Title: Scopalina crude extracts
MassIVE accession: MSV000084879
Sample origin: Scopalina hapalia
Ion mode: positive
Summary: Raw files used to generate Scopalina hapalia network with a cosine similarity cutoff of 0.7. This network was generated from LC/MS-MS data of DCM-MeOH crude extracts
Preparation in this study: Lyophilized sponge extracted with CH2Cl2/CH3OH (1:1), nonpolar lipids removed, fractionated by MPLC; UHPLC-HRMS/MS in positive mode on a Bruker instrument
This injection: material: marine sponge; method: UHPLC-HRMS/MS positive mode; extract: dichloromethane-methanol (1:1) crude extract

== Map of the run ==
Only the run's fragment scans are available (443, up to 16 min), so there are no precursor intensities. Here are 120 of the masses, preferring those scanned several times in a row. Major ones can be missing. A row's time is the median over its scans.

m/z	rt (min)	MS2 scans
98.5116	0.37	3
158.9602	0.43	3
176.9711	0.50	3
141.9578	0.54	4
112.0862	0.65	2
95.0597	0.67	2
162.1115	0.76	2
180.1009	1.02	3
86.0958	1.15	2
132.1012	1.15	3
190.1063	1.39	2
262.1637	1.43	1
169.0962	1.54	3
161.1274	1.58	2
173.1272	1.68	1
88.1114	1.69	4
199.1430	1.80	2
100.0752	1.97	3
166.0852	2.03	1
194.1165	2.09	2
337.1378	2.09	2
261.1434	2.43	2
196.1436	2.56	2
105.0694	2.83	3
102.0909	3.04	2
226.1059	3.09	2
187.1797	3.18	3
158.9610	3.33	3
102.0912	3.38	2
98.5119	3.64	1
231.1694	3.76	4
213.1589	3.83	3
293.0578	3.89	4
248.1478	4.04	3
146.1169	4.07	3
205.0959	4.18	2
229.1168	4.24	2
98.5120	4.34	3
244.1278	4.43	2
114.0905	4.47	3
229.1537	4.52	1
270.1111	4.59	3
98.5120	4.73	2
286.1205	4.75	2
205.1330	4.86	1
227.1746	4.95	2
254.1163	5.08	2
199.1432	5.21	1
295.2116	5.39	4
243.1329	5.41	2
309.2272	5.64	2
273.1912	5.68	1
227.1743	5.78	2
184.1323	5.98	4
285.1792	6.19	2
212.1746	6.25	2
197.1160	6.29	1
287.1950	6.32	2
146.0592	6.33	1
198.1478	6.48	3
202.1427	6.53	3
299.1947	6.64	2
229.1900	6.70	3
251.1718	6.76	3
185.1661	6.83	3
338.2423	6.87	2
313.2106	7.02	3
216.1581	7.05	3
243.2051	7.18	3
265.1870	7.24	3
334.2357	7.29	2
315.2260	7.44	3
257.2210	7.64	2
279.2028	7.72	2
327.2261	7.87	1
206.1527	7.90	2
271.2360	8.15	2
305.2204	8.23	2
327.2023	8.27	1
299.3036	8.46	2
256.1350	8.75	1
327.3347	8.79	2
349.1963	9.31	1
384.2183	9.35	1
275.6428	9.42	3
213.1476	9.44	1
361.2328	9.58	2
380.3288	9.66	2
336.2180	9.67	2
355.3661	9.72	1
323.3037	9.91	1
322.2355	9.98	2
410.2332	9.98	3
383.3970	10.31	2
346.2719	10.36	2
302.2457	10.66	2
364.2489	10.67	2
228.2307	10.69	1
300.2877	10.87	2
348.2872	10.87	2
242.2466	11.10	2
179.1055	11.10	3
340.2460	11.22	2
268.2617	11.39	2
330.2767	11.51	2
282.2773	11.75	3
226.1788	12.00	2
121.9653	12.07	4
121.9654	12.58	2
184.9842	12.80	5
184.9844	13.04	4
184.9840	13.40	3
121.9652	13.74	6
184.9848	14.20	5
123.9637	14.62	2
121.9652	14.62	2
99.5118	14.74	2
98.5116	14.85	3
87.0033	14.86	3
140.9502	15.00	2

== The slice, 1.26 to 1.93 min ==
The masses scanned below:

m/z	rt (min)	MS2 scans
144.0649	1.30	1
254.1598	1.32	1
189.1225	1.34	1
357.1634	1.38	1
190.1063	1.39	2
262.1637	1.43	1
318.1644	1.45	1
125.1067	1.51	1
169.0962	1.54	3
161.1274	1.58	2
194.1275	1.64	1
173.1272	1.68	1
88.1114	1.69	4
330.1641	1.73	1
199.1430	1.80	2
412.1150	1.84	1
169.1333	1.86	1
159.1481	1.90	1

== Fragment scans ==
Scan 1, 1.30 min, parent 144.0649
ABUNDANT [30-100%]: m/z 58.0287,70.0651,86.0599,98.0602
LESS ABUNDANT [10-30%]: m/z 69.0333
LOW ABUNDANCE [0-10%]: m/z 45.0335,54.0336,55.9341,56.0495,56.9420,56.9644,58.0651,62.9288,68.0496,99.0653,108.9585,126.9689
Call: Losses from the precursor: CH2O2 to 98.0602, C2H2O3 to 70.0651, C2H5NO2 to 69.0333. Assigned ions: 98.0602 C5H8NO+, 86.0599 C4H8NO+, 70.0651 C4H8N+, 69.0333 C4H5O+, 68.0496 C4H6N+, 58.0287 C2H4NO+. Ion C6H10NO3+, likely [M+H]+ of C6H9NO3; structure open.

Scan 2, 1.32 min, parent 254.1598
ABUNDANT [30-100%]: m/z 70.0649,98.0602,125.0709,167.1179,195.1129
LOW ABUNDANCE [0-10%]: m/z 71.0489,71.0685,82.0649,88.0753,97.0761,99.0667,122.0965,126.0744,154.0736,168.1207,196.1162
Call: Fragment formulas: 195.1129 C10H15N2O2+, 125.0709 C6H9N2O+, 98.0602 C5H8NO+, 70.0649 C4H8N+. Tentatively Verpacamide A, NC(N)=NCCCC1NC(=O)C2CCCN2C1=O or a related isomer (C11H19N5O2, [M+H]+).

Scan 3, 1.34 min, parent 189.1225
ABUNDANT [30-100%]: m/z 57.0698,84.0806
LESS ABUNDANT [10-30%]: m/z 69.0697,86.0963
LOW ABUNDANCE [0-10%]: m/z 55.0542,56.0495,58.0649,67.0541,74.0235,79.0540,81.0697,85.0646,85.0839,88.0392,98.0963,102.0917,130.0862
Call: Assigned ions: 86.0963 C5H12N+, 84.0806 C5H10N+, 69.0697 C5H9+, 57.0698 C4H9+. Ion C8H17N2O3+, likely [M+H]+ of C8H16N2O3; structure open.

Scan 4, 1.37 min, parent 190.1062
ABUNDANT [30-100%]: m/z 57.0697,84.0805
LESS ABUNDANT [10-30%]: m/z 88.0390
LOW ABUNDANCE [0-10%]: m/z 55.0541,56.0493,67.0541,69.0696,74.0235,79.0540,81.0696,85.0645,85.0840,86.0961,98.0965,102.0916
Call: Fragments: 102.0916 C5H12NO+, 88.0390 C3H6NO2+, 84.0805 C5H10N+, 81.0696 C6H9+, 79.0540 C6H7+, 57.0697 C4H9+. Ion formula C8H16NO4+; adduct and structure open. Class: Carboxylic acids and derivatives.

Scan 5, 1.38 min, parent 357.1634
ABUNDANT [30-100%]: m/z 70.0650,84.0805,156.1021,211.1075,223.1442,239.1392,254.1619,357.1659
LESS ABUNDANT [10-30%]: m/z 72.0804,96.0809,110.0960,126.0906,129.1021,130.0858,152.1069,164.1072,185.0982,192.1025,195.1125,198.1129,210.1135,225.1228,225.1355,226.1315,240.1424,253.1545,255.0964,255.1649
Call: Losses from the precursor: C5H8O4 to 225.1228, C6H10O4 to 211.1075, C6H10O5 to 195.1125. Fragment formulas: 239.1392 C12H19N2O3+, 211.1075 C10H15N2O3+, 156.1021 C8H14NO2+. Ion formula probably C16H25N2O7+.

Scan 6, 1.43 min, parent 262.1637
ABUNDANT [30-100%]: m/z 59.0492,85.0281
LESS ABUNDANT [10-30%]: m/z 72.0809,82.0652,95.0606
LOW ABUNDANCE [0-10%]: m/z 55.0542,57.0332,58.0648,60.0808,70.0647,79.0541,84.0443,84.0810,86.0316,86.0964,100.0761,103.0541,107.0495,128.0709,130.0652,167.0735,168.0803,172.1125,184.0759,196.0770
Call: Fragment formulas: 86.0964 C5H12N+, 85.0281 C4H5O2+, 82.0652 C5H8N+, 72.0809 C4H10N+, 59.0492 C3H7O+, 55.0542 C4H7+. acylcarnitine; CAR 5:0;O; C12H23NO5; [M+H]+.

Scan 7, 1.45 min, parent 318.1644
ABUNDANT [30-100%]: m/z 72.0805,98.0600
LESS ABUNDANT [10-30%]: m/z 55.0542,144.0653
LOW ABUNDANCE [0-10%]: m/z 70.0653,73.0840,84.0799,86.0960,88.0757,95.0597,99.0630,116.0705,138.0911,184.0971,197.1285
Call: Fragments: 144.0653 C6H10NO3+, 98.0600 C5H8NO+, 72.0805 C4H10N+, 55.0542 C4H7+. Ion C13H24N3O6+, likely [M+H]+ of C13H23N3O6; structure open.

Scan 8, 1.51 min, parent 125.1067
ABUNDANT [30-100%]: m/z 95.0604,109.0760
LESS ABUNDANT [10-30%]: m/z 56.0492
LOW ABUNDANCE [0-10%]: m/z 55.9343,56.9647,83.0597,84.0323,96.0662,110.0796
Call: Assigned ions: 109.0760 C6H9N2+, 95.0604 C5H7N2+, 56.0492 C3H6N+. Ion formula C7H13N2+; adduct and structure open.

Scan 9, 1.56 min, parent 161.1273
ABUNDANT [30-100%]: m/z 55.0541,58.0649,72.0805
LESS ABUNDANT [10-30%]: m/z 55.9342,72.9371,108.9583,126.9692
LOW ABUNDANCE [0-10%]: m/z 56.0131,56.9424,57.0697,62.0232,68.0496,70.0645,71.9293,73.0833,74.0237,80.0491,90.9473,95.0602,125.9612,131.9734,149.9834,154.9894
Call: Assigned product ions: 72.0805 C4H10N+, 58.0649 C3H8N+. Ion formula C7H17N2O2+; adduct and structure open.

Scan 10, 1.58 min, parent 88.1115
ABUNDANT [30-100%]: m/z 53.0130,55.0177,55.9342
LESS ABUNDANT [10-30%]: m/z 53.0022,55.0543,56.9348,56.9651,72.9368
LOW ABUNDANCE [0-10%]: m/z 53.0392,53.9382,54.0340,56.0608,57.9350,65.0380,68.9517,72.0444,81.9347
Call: Formula: undetermined. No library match.

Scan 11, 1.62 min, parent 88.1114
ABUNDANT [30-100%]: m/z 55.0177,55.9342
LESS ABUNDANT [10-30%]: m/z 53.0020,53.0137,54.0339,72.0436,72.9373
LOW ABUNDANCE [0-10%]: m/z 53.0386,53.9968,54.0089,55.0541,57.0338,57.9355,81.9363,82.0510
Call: Formula: undetermined. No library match.

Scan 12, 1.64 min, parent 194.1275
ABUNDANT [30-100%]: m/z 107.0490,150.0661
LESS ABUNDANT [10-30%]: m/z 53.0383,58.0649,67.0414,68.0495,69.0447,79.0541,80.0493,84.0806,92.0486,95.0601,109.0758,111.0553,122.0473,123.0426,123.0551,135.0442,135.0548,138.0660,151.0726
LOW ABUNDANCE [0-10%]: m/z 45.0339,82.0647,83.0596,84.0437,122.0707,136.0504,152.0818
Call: Losses from the precursor: C4H8 to 138.0660, C3H9N to 135.0548. Assigned ions: 150.0661 C7H8N3O+, 138.0660 C6H8N3O+, 111.0553 C5H7N2O+, 107.0490 C7H7O+, 80.0493 C5H6N+, 58.0649 C3H8N+. Ion formula probably C10H16N3O+.

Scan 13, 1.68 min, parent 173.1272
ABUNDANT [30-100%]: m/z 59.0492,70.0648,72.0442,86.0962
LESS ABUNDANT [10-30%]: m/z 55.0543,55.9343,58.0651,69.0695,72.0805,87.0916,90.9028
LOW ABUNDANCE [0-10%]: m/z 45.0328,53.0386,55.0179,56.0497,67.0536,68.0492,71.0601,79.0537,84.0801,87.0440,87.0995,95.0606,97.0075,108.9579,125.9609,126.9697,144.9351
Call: Assigned ions: 86.0962 C5H12N+, 59.0492 C3H7O+. Ion C8H17N2O2+, likely [M+H]+ of C8H16N2O2; structure open.

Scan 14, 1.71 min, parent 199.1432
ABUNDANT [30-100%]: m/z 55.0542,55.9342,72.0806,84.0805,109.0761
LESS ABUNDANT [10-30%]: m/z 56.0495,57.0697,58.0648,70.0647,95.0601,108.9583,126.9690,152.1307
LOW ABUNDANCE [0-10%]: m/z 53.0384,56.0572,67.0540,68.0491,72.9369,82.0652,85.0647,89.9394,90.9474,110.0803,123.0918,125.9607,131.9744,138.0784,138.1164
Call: Peaks explained: 109.0761 C6H9N2+, 84.0805 C5H10N+, 72.0806 C4H10N+, 55.0542 C4H7+. Ion C10H19N2O2+, likely [M+H]+ of C10H18N2O2; structure open.

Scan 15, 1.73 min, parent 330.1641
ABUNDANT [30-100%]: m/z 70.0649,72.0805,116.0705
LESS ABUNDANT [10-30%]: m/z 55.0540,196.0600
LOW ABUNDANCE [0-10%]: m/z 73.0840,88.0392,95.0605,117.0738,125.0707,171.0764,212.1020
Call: Fragments: 116.0705 C5H10NO2+, 72.0805 C4H10N+, 70.0649 C4H8N+. [M+H]+ of C14H23N3O6; probably Val-Asp-Pro, CC(C)C(N)C(=O)NC(CC(=O)O)C(=O)N1CCCC1C(=O)O or a near isomer. Class: Carboxylic acids and derivatives.

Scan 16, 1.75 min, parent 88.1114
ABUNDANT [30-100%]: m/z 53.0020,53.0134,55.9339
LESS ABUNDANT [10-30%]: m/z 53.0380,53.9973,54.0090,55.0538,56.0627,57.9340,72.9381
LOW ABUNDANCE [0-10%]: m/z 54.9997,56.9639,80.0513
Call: Formula: undetermined. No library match.

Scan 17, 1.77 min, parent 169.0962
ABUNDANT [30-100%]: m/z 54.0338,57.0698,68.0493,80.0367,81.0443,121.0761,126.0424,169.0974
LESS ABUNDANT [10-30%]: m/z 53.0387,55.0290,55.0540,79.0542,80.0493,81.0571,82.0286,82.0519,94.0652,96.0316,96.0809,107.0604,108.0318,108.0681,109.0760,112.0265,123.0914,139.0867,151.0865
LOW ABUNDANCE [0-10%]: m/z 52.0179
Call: Peaks explained: 121.0761 C7H9N2+, 68.0493 C4H6N+, 54.0338 C3H4N+. Ion C8H13N2O2+, likely [M+H]+ of C8H12N2O2; structure open.
Chance of each structure for C8H12N2O2 [M+H]+: 2-(2-methylpropyl)-1H-imidazole-5-carboxylic acid, CC(C)Cc1ncc(C(=O)O)[nH]1 0.11; 2-butyl-1H-imidazole-5-carboxylic acid, CCCCc1ncc(C(=O)O)[nH]1 0.04; something else 0.85

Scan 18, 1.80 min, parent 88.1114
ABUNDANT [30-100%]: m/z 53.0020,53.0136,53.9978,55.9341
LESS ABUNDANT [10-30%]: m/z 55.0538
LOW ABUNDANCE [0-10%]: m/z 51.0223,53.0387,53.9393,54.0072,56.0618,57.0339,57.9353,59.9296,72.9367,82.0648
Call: Formula: undetermined. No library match.

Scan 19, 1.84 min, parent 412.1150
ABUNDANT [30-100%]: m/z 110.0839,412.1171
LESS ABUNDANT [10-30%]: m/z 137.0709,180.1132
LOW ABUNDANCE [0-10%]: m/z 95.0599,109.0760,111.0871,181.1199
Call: Candidate ion formulas, none certain: C17H22N3O7S+ 0.70. Top candidate: [M+H]+ of C17H21N3O7S. Assuming C17H22N3O7S+: peaks explained: 180.1132 C9H14N3O+, 137.0709 C7H9N2O+. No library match.

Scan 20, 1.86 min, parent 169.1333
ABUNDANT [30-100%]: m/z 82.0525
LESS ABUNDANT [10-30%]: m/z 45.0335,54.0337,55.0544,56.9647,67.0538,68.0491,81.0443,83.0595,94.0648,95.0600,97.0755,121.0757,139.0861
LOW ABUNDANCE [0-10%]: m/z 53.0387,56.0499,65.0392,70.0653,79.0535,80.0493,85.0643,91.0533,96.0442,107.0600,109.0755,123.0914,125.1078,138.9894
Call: Low-mass fragments fit 95.0600 C5H7N2+, 81.0443 C4H5N2+, 67.0538 C5H7+, 55.0544 C4H7+, 45.0335 C2H5O+. Formula: undetermined. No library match.

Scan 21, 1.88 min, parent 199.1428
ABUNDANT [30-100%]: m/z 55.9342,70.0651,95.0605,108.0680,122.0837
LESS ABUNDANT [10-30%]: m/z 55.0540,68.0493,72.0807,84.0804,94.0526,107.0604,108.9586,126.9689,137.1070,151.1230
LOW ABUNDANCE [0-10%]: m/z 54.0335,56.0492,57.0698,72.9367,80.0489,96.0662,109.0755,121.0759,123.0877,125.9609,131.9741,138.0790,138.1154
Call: Fragments: 151.1230 C9H15N2+, 95.0605 C5H7N2+, 84.0804 C5H10N+, 70.0651 C4H8N+. Ion C10H19N2O2+, likely [M+H]+ of C10H18N2O2; structure open.

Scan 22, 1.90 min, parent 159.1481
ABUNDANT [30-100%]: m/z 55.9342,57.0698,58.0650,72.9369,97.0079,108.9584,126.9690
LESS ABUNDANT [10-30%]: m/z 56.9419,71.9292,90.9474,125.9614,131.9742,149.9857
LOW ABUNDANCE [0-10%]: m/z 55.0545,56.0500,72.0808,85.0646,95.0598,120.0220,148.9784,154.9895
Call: Assigned ions: 85.0646 C5H9O+, 72.0808 C4H10N+, 58.0650 C3H8N+, 57.0698 C4H9+. Ion C8H19N2O+, likely [M+H]+ of C8H18N2O; structure open. Much of the strong signal is not assigned to this ion.

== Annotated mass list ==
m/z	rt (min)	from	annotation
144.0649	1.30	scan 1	probably C6H9NO3 [M+H]+
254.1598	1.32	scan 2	tentatively Verpacamide A or an isomer, C11H19N5O2 [M+H]+
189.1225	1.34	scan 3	probably C8H16N2O3 [M+H]+
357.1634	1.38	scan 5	tentatively C16H25N2O7+
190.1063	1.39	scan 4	C8H16NO4+
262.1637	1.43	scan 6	CAR 5:0;O, C12H23NO5 [M+H]+
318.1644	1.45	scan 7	probably C13H23N3O6 [M+H]+
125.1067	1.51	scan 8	C7H13N2+
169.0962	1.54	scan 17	probably C8H12N2O2 [M+H]+
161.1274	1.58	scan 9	C7H17N2O2+
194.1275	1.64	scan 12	tentatively C10H16N3O+
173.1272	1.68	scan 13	probably C8H16N2O2 [M+H]+
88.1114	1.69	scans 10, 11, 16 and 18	no label
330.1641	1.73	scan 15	likely Val-Asp-Pro or an isomer, C14H23N3O6 [M+H]+
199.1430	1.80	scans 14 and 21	probably C10H18N2O2 [M+H]+
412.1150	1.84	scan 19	no label
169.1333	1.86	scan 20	no label
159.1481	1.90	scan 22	probably C8H18N2O [M+H]+ (the spectrum may be mixed)